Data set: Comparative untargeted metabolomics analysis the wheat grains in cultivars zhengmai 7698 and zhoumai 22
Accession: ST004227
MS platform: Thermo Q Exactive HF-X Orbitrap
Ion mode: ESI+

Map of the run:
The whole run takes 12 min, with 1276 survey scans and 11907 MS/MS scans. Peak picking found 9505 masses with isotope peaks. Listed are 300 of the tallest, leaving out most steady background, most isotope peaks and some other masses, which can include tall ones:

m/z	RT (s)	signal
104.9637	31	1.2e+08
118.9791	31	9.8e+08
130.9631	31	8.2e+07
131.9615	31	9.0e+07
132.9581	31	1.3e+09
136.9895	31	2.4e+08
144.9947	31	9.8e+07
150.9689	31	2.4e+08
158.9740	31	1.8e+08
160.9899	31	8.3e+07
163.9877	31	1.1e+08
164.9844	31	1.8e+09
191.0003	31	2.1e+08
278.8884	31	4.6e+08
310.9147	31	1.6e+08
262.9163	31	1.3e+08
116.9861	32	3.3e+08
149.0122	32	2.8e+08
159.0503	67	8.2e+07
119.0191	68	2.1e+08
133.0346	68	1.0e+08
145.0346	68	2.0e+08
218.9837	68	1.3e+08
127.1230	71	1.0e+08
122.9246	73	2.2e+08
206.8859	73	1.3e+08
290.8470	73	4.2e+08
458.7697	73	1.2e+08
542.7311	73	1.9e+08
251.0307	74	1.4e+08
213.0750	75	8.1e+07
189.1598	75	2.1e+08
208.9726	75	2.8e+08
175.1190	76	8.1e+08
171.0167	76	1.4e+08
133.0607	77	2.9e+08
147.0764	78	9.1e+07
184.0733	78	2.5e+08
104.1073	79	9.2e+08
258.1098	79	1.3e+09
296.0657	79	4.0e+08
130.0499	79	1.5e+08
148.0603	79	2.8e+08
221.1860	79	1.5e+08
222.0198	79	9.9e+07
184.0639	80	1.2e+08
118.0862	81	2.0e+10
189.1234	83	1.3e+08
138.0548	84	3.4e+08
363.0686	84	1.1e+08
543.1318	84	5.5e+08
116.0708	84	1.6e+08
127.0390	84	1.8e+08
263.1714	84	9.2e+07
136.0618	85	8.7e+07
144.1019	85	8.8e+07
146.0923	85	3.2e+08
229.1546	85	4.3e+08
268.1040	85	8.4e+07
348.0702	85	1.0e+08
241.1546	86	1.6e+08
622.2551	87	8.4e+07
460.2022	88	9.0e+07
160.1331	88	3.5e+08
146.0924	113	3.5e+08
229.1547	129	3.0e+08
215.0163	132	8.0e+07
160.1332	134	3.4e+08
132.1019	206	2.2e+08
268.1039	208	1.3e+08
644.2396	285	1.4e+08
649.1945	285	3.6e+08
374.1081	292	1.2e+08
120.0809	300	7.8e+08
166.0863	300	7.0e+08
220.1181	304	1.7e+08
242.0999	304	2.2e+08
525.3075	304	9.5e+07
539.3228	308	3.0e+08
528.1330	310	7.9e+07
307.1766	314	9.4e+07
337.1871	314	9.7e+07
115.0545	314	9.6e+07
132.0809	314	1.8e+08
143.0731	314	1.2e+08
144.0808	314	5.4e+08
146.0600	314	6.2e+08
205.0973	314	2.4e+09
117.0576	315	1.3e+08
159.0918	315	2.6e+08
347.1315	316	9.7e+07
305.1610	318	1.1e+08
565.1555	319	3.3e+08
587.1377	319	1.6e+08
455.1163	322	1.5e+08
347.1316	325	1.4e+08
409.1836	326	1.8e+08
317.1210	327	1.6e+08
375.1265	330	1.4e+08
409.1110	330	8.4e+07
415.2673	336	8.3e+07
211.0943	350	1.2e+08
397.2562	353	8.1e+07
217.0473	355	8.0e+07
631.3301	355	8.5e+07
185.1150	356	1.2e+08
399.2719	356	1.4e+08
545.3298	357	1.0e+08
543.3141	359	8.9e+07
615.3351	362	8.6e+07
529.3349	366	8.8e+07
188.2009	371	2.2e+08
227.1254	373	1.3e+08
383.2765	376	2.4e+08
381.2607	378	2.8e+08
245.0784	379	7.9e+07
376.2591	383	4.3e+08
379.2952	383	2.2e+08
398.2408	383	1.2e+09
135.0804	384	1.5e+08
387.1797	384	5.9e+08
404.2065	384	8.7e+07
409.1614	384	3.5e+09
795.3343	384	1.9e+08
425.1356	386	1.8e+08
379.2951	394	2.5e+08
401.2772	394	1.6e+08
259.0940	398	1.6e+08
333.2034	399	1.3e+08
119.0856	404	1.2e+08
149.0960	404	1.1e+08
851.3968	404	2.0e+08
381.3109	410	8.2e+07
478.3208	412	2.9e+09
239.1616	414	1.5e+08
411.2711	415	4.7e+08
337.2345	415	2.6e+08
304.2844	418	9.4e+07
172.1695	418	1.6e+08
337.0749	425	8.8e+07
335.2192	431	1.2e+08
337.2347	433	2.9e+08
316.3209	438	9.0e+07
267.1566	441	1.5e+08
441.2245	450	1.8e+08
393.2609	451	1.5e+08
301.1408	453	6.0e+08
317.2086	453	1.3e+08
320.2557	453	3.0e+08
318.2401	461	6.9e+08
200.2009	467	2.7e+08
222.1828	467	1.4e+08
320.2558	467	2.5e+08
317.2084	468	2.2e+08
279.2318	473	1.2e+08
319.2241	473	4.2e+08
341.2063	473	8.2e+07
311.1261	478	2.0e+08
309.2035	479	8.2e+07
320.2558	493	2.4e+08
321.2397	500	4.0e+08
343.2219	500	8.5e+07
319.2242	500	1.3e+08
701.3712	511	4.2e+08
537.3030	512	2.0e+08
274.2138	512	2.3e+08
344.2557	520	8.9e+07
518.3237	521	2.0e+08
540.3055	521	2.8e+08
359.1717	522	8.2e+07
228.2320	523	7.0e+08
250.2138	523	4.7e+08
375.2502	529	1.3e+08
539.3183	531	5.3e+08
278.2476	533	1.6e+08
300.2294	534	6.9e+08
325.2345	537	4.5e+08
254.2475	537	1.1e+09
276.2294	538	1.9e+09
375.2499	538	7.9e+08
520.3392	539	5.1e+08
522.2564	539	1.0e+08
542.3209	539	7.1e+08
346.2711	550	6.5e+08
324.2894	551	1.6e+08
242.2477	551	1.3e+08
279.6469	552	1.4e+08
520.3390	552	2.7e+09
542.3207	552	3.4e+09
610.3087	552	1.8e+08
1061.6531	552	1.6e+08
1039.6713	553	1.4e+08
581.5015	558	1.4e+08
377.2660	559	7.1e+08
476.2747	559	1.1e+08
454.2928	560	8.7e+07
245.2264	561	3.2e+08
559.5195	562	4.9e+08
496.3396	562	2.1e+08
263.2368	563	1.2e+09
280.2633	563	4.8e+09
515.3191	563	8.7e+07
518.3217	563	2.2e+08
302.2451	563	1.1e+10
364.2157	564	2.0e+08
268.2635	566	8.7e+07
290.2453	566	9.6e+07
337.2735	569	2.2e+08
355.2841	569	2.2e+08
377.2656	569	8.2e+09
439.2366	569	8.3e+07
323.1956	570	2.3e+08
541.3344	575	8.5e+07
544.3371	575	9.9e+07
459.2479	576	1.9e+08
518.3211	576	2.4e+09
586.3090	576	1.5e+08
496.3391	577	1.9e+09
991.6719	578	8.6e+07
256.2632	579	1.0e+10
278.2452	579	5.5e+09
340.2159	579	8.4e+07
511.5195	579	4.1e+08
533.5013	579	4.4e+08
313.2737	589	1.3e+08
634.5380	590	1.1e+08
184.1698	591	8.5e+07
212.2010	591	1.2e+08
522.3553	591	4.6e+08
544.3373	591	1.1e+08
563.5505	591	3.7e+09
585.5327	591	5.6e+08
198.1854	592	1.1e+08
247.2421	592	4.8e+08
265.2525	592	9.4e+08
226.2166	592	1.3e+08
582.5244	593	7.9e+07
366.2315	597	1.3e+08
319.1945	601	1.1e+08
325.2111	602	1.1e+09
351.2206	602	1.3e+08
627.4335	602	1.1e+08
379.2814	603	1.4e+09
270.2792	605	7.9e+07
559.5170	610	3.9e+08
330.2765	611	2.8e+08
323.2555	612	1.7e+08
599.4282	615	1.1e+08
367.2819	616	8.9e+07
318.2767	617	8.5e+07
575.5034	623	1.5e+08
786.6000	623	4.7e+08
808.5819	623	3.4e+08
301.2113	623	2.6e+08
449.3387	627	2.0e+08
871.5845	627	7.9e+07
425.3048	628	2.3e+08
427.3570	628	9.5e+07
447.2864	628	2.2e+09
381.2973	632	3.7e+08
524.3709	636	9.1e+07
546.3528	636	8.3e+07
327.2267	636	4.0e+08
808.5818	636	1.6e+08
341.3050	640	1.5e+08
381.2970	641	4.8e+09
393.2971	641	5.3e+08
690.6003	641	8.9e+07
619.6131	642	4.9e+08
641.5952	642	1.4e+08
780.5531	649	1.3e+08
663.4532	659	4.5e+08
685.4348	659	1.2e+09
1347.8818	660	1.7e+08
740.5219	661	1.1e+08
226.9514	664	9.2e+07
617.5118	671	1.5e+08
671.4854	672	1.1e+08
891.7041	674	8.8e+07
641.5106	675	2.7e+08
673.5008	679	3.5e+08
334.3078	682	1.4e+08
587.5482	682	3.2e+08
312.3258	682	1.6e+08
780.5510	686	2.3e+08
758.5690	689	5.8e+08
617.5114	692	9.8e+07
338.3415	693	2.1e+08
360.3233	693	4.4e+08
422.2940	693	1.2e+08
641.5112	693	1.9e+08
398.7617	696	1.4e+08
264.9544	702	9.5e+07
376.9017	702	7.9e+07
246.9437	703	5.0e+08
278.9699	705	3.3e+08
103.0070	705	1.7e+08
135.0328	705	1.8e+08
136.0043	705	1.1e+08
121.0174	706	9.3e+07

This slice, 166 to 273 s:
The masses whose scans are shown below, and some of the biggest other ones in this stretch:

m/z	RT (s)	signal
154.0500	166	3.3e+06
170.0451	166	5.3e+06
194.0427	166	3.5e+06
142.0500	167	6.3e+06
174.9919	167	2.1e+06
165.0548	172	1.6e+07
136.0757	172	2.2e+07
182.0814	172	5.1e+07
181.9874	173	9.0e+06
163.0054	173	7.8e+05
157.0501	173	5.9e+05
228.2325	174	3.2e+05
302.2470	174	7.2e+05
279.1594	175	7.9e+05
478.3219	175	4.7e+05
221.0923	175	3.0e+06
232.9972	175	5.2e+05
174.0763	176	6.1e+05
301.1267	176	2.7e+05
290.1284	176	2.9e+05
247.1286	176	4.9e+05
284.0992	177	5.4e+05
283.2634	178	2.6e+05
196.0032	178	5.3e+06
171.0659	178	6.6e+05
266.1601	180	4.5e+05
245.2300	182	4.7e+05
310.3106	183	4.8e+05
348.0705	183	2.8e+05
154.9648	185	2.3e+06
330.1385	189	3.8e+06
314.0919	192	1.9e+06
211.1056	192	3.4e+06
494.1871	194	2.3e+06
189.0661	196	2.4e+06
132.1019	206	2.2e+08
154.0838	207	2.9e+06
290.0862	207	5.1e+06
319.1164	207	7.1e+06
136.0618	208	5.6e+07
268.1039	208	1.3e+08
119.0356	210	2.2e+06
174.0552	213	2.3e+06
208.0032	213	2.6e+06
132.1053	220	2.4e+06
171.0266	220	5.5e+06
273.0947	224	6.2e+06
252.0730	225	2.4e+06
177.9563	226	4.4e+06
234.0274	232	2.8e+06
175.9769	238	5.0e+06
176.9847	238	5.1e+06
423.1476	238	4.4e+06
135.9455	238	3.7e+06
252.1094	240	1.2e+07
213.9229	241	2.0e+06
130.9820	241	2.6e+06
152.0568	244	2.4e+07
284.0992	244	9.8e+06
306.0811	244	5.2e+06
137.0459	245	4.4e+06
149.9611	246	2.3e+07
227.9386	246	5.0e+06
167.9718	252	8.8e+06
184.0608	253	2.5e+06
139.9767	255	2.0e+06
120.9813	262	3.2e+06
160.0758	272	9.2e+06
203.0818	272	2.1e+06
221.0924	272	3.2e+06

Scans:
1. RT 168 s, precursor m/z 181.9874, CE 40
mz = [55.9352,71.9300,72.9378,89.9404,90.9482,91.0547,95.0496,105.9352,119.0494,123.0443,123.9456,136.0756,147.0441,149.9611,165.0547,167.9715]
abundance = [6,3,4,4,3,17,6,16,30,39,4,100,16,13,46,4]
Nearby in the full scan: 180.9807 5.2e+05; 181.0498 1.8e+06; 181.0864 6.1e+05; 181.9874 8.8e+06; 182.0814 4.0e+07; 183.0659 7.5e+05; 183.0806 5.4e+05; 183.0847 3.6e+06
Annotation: Likely inorganic or metal-containing ion. A better scan would help confirm this. The spectrum may be mixed.

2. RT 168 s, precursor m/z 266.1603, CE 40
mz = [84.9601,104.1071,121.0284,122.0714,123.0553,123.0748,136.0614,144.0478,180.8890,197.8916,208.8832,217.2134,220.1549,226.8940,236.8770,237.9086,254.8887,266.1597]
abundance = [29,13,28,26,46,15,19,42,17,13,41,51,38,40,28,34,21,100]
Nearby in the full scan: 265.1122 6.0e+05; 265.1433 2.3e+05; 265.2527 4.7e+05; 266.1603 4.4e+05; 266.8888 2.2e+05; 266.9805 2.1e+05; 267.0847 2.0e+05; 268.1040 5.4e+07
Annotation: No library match. Formula: undetermined. Neutral losses: CH2O2 to 220.1549. Small ions: 122.0714 C6H8N3+, 104.1071 C5H14NO+. Commonly read as 104.1071 (choline), though other structures fit. The spectrum may be mixed.

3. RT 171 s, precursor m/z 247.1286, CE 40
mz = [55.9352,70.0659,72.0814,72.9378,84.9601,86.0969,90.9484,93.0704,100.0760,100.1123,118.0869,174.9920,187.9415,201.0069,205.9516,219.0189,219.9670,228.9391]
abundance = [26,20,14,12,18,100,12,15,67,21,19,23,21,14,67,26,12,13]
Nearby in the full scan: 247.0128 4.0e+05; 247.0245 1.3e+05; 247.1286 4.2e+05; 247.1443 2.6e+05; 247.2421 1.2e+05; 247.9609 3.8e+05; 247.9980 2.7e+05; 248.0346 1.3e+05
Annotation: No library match. Formula: undetermined. Small ions: 118.0869 C5H12NO2+, 100.1123 C6H14N+, 100.0760 C5H10NO+, 93.0704 C7H9+, 86.0969 C5H12N+, 72.0814 C4H10N+, 70.0659 C4H8N+. Commonly read as 86.0969 (leucine or isoleucine immonium), 70.0659 (proline immonium), though other structures fit. The spectrum may be mixed.

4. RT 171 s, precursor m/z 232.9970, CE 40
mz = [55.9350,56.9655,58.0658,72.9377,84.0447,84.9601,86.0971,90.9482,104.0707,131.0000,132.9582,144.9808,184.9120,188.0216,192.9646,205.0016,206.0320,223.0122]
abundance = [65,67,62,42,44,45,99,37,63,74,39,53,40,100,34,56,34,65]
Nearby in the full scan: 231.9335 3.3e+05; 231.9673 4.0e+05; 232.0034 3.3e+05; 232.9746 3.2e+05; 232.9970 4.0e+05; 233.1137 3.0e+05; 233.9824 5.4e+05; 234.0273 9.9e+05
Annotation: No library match. Formula: undetermined. Neutral losses: CO to 205.0016, C6H8O6 to 56.9655. Small ions: 84.0447 C4H6NO+. Commonly read as 84.0447 (glutamate or glutamine fragment), though other structures fit. The spectrum may be mixed.

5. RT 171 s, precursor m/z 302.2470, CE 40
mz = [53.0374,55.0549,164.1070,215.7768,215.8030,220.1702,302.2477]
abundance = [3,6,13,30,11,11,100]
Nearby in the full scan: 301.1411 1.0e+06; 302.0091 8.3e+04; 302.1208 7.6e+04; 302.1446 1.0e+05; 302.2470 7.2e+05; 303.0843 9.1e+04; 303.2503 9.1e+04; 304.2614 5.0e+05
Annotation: Ion formula probably C20H32NO+. A better scan would help confirm this.

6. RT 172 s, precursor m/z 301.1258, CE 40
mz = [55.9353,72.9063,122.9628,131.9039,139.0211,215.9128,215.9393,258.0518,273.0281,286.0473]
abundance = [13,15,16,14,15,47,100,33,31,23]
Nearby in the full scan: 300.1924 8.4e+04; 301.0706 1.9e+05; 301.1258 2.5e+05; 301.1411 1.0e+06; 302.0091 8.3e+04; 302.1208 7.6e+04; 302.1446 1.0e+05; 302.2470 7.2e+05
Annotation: Ion formula probably C10H17N6O5+. This ion alone may not settle the call. The spectrum may be mixed.

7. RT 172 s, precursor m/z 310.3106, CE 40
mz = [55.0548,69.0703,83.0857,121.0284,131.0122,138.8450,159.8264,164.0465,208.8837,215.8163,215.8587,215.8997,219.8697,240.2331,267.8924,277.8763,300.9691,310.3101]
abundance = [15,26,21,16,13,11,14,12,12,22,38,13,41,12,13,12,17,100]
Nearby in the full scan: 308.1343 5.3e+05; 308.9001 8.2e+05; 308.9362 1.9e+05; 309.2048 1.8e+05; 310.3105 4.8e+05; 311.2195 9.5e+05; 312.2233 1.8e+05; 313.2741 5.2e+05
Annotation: Ion formula probably C20H40NO+. A better scan would help confirm this. Some main peaks are unassigned, so the spectrum may be mixed.

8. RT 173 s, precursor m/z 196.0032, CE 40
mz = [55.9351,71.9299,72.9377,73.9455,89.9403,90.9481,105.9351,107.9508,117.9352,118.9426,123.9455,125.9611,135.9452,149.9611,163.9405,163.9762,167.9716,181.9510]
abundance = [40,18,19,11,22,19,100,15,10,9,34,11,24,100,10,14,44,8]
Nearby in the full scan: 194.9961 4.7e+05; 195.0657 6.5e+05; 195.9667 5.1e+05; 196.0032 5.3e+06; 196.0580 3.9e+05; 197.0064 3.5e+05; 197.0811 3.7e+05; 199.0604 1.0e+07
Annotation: Likely inorganic or metal-containing ion.

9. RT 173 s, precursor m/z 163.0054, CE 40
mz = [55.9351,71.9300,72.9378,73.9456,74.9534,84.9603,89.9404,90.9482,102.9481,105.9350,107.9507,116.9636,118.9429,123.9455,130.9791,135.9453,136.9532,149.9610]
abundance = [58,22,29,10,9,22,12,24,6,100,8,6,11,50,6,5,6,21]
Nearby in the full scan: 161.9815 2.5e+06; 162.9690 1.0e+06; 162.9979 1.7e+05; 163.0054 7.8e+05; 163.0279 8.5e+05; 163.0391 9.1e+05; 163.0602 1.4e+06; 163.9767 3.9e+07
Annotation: Likely inorganic or metal-containing ion. The spectrum may be mixed.

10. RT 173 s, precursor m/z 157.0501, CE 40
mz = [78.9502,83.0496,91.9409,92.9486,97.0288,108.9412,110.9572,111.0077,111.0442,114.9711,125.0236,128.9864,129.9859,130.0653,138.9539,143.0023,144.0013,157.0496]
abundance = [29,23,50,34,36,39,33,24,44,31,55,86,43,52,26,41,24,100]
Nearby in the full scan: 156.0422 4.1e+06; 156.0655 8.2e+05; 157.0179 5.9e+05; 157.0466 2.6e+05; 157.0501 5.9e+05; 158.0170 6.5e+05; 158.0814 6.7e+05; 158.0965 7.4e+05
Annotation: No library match. Formula: undetermined. Neutral losses: CH4O to 125.0236, CH2O2 to 111.0442, C2H4O2 to 97.0288. Small ions: 125.0236 C6H5O3+, 111.0077 C5H3O3+, 97.0288 C5H5O2+, 83.0496 C5H7O+. The spectrum may be mixed.

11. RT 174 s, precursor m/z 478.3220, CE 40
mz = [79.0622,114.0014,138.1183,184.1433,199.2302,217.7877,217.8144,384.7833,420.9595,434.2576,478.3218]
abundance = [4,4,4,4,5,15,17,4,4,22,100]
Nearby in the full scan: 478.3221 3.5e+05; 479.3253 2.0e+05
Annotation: Ion formula probably C33H40N3+.

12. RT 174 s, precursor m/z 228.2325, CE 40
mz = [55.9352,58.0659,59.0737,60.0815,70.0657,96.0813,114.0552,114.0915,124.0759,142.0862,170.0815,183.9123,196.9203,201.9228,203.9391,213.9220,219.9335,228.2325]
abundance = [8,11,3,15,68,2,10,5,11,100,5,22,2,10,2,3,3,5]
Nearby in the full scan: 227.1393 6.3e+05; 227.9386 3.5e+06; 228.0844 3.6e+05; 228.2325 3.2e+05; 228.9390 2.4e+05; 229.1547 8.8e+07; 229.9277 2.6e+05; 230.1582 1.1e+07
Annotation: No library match. Formula: undetermined. Small ions: 70.0657 C4H8N+, 60.0815 C3H10N+, 58.0659 C3H8N+. Commonly read as 70.0657 (proline immonium), though other structures fit. The spectrum may be mixed.

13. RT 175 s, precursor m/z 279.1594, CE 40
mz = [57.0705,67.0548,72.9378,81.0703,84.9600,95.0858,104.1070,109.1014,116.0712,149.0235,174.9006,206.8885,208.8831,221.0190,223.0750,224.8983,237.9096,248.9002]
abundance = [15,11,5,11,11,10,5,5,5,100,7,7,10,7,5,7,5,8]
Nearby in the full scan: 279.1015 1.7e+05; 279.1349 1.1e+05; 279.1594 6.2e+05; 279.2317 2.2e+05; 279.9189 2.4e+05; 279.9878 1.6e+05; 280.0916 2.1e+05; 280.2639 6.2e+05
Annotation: C16H23O4+; most likely C16H22O4 as [M+H]+. No structure assigned. Class: Benzene and substituted derivatives. The spectrum may be mixed.
Fragment ions:
m/z 149.0235 C8H5O3+
m/z 109.1014 C8H13+
m/z 95.0858 C7H11+
m/z 81.0703 C6H9+
m/z 67.0548 C5H7+
m/z 57.0705 C4H9+
Candidates for C16H22O4 [M+H]+, with the chance of each:
Dibutyl phthalate, CCCCOC(=O)c1ccccc1C(=O)OCCCC (35%)
Diisobutyl phthalate, CC(C)COC(=O)c1ccccc1C(=O)OCC(C)C (6%)
other (59%)

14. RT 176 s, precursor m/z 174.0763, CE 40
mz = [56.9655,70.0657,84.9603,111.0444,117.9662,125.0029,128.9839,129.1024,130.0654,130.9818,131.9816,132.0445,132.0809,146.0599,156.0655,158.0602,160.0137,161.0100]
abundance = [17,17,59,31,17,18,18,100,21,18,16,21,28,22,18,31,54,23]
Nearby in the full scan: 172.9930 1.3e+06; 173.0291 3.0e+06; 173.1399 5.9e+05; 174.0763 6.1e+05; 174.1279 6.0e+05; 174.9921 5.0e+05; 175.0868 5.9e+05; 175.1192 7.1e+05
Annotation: Ion formula probably C7H12NO4+. This ion alone may not settle the call. Some main peaks are unassigned, so the spectrum may be mixed. The spectrum may be mixed.

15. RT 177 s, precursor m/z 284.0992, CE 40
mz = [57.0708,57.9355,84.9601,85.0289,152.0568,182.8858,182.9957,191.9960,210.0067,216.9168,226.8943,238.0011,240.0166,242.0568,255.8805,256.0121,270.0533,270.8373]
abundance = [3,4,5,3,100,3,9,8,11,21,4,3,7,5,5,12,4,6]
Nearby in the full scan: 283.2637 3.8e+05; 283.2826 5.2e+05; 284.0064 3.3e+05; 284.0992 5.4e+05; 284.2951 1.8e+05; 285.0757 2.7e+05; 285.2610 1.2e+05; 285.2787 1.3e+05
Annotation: Ion formula C10H14N5O5+; adduct and structure open.
Fragment ions:
m/z 152.0568 C5H6N5O+
Candidates for C10H13N5O5 [M+H]+, with the chance of each:
Crotonoside, Nc1nc(O)nc2c1ncn2C1OC(CO)C(O)C1O (16%)
Guanosine, Nc1nc2c(ncn2C2OC(CO)C(O)C2O)c(=O)[nH]1 (12%)
OCC1OC(n2cnc3c(NO)ncnc32)C(O)C1O (4%)
other (68%)

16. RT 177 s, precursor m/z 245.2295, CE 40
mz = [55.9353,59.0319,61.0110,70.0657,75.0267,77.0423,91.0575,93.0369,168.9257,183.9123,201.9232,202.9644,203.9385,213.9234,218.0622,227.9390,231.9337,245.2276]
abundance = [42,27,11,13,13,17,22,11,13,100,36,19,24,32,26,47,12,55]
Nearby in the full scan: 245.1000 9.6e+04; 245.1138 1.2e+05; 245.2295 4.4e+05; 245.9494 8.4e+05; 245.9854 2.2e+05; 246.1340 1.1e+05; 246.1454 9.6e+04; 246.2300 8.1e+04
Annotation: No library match. Formula: undetermined. The spectrum may be mixed.

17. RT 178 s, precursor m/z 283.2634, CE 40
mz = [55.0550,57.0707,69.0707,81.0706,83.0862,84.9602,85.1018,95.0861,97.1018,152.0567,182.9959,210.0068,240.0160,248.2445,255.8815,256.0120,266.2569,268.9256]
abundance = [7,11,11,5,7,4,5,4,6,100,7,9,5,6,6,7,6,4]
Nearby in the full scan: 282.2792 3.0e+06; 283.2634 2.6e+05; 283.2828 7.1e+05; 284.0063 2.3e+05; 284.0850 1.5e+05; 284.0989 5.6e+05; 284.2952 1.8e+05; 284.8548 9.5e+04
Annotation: Ion formula probably C18H35O2+. The call may need more than this one scan. Some main peaks are unassigned, so the spectrum may be mixed. The spectrum may be mixed.

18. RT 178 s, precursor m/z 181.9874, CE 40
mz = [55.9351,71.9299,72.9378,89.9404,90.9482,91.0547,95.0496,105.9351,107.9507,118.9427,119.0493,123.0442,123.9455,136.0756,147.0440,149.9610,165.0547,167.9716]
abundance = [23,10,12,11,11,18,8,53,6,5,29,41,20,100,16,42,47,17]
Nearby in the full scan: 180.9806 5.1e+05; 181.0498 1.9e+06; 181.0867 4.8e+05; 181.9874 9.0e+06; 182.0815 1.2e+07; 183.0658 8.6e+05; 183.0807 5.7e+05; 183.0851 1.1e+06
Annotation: Likely inorganic or metal-containing ion. The spectrum may be mixed.

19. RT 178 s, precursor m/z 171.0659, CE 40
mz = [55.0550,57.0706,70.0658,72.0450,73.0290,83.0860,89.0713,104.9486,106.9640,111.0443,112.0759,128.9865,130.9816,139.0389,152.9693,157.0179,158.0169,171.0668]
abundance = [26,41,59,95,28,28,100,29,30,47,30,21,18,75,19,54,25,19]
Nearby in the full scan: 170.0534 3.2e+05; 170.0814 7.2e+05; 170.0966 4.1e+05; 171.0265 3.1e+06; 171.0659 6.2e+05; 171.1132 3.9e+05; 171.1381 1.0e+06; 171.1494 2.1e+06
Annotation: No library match. Formula: undetermined. Neutral losses: CH4O to 139.0389, C2H4O2 to 111.0443. Small ions: 111.0443 C6H7O2+, 89.0713 C3H9N2O+, 83.0860 C6H11+, 73.0290 C3H5O2+, 57.0706 C4H9+, 55.0550 C4H7+. The spectrum may be mixed.

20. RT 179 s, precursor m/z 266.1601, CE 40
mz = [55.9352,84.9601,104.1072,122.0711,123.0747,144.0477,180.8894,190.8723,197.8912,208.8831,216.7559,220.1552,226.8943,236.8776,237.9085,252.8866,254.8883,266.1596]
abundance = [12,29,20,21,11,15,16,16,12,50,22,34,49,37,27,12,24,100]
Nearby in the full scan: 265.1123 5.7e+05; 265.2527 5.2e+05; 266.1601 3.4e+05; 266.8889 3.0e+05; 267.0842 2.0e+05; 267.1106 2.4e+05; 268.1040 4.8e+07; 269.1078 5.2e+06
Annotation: Ion formula probably C11H24NO6+. The call may need more than this one scan. Some main peaks are unassigned, so the spectrum may be mixed. The spectrum may be mixed.

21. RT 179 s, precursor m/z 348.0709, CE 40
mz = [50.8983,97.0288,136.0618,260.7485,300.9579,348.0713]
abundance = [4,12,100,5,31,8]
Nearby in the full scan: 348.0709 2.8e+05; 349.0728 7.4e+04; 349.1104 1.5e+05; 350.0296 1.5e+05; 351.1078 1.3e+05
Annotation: [M+H]+ of C10H14N5O7P; a weak lead is adenosine 5'-monophosphate, Nc1ncnc2c1ncn2C1OC(COP(=O)(O)O)C(O)C1O or something close to it.
Fragment ions:
m/z 348.0713 C10H15N5O7P+ precursor
m/z 97.0288 C5H5O2+
Candidates for C10H14N5O7P [M+H]+, with the chance of each:
adenosine 5'-monophosphate, Nc1ncnc2c1ncn2C1OC(COP(=O)(O)O)C(O)C1O (48%)
other (52%)

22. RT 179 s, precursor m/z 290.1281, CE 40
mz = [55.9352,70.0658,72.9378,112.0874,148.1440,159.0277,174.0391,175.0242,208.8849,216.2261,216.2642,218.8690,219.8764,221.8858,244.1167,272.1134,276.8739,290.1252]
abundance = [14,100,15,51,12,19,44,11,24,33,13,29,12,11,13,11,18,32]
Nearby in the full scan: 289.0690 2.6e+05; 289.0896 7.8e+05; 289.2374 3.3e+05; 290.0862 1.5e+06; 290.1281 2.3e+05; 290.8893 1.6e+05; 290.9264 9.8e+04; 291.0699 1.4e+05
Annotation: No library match. Formula: undetermined. Small ions: 112.0874 C5H10N3+, 70.0658 C4H8N+. Commonly read as 70.0658 (proline immonium), though other structures fit. The spectrum may be mixed.

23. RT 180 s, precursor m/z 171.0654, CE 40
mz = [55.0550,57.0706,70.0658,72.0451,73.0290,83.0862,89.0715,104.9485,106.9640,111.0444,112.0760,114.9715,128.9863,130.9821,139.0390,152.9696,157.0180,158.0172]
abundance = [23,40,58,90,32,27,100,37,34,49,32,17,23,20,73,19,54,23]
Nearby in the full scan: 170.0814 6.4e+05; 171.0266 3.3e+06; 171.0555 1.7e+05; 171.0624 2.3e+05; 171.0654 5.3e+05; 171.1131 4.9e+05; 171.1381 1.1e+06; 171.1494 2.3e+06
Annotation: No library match. Formula: undetermined. Neutral losses: CH4O to 139.0390, C2H4O2 to 111.0444. Small ions: 111.0444 C6H7O2+, 89.0715 C3H9N2O+, 83.0862 C6H11+, 73.0290 C3H5O2+, 57.0706 C4H9+, 55.0550 C4H7+. The spectrum may be mixed.

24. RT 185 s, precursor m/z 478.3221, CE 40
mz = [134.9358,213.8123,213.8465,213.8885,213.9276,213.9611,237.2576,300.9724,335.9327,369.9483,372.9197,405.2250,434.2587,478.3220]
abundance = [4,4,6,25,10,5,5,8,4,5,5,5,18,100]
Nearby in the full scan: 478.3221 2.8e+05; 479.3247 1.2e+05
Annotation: Ion formula probably C33H40N3+.

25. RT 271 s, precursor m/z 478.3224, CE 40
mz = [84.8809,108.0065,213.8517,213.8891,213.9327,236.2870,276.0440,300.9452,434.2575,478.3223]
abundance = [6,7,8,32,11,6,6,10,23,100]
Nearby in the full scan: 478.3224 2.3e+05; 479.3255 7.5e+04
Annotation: Ion formula probably C33H40N3+.

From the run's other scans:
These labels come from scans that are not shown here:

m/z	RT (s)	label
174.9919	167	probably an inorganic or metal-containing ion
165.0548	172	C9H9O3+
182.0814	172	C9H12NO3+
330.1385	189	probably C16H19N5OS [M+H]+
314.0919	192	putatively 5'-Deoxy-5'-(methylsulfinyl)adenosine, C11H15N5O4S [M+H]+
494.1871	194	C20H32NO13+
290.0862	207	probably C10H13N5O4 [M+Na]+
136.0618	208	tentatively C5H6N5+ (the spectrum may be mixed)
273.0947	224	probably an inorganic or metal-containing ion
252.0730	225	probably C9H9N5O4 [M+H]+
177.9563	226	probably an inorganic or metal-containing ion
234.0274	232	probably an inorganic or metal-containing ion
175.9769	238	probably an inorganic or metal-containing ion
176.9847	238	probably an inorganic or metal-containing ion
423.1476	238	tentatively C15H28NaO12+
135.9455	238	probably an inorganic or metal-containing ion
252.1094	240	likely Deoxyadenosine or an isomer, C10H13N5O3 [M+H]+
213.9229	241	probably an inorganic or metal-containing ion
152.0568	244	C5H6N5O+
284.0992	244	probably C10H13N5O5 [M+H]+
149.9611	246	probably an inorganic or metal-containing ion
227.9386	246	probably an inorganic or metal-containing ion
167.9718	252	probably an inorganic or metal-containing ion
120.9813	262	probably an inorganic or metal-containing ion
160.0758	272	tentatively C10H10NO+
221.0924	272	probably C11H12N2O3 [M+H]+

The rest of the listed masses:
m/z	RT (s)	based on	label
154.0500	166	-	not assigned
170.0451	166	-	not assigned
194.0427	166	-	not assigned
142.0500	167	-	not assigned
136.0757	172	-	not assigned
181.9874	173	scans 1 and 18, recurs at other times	probably an inorganic or metal-containing ion (perhaps background, or a peak's tail)
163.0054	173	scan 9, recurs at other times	probably an inorganic or metal-containing ion (perhaps background, or a peak's tail)
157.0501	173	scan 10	not assigned
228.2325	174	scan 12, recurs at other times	not assigned (perhaps background, or a peak's tail)
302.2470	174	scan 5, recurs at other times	tentatively C20H32NO+ (perhaps background, or a peak's tail)
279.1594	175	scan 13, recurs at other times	probably C16H22O4 [M+H]+ (the spectrum may be mixed) (perhaps background, or a peak's tail)
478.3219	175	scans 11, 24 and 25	tentatively C33H40N3+
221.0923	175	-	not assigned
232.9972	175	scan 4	not assigned
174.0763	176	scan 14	tentatively C7H12NO4+ (the spectrum may be mixed)
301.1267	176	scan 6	tentatively C10H17N6O5+ (the spectrum may be mixed)
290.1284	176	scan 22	not assigned
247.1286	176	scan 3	not assigned
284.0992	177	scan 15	C10H14N5O5+
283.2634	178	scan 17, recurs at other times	tentatively C18H35O2+ (the spectrum may be mixed) (perhaps background, or a peak's tail)
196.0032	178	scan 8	probably an inorganic or metal-containing ion
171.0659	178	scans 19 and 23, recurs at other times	not assigned (perhaps background, or a peak's tail)
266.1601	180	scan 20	tentatively C11H24NO6+ (the spectrum may be mixed)
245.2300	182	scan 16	not assigned
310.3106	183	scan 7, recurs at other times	tentatively C20H40NO+ (the spectrum may be mixed) (perhaps background, or a peak's tail)
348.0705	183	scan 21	tentatively adenosine 5'-monophosphate or an isomer, C10H14N5O7P [M+H]+
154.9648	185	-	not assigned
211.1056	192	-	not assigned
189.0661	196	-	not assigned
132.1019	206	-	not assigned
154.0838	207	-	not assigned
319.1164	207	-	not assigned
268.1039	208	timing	probably [M+H]+ of the molecule that gives 290.0862 (C10H13N5O4)
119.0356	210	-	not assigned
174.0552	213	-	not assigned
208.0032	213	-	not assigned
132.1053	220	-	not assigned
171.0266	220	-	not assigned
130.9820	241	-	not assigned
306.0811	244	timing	probably [M+Na]+ of the molecule that gives 284.0992 (C10H13N5O5)
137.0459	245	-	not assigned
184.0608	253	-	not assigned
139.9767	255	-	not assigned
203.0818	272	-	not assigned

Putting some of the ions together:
- At 207 s, 2 masses probably come from one molecule, C10H13N5O4: 290.0862 [M+Na]+ and 268.1039 [M+H]+.
- At 244 s, 2 masses probably come from one molecule, C10H13N5O5: 284.0992 [M+H]+ and 306.0811 [M+Na]+.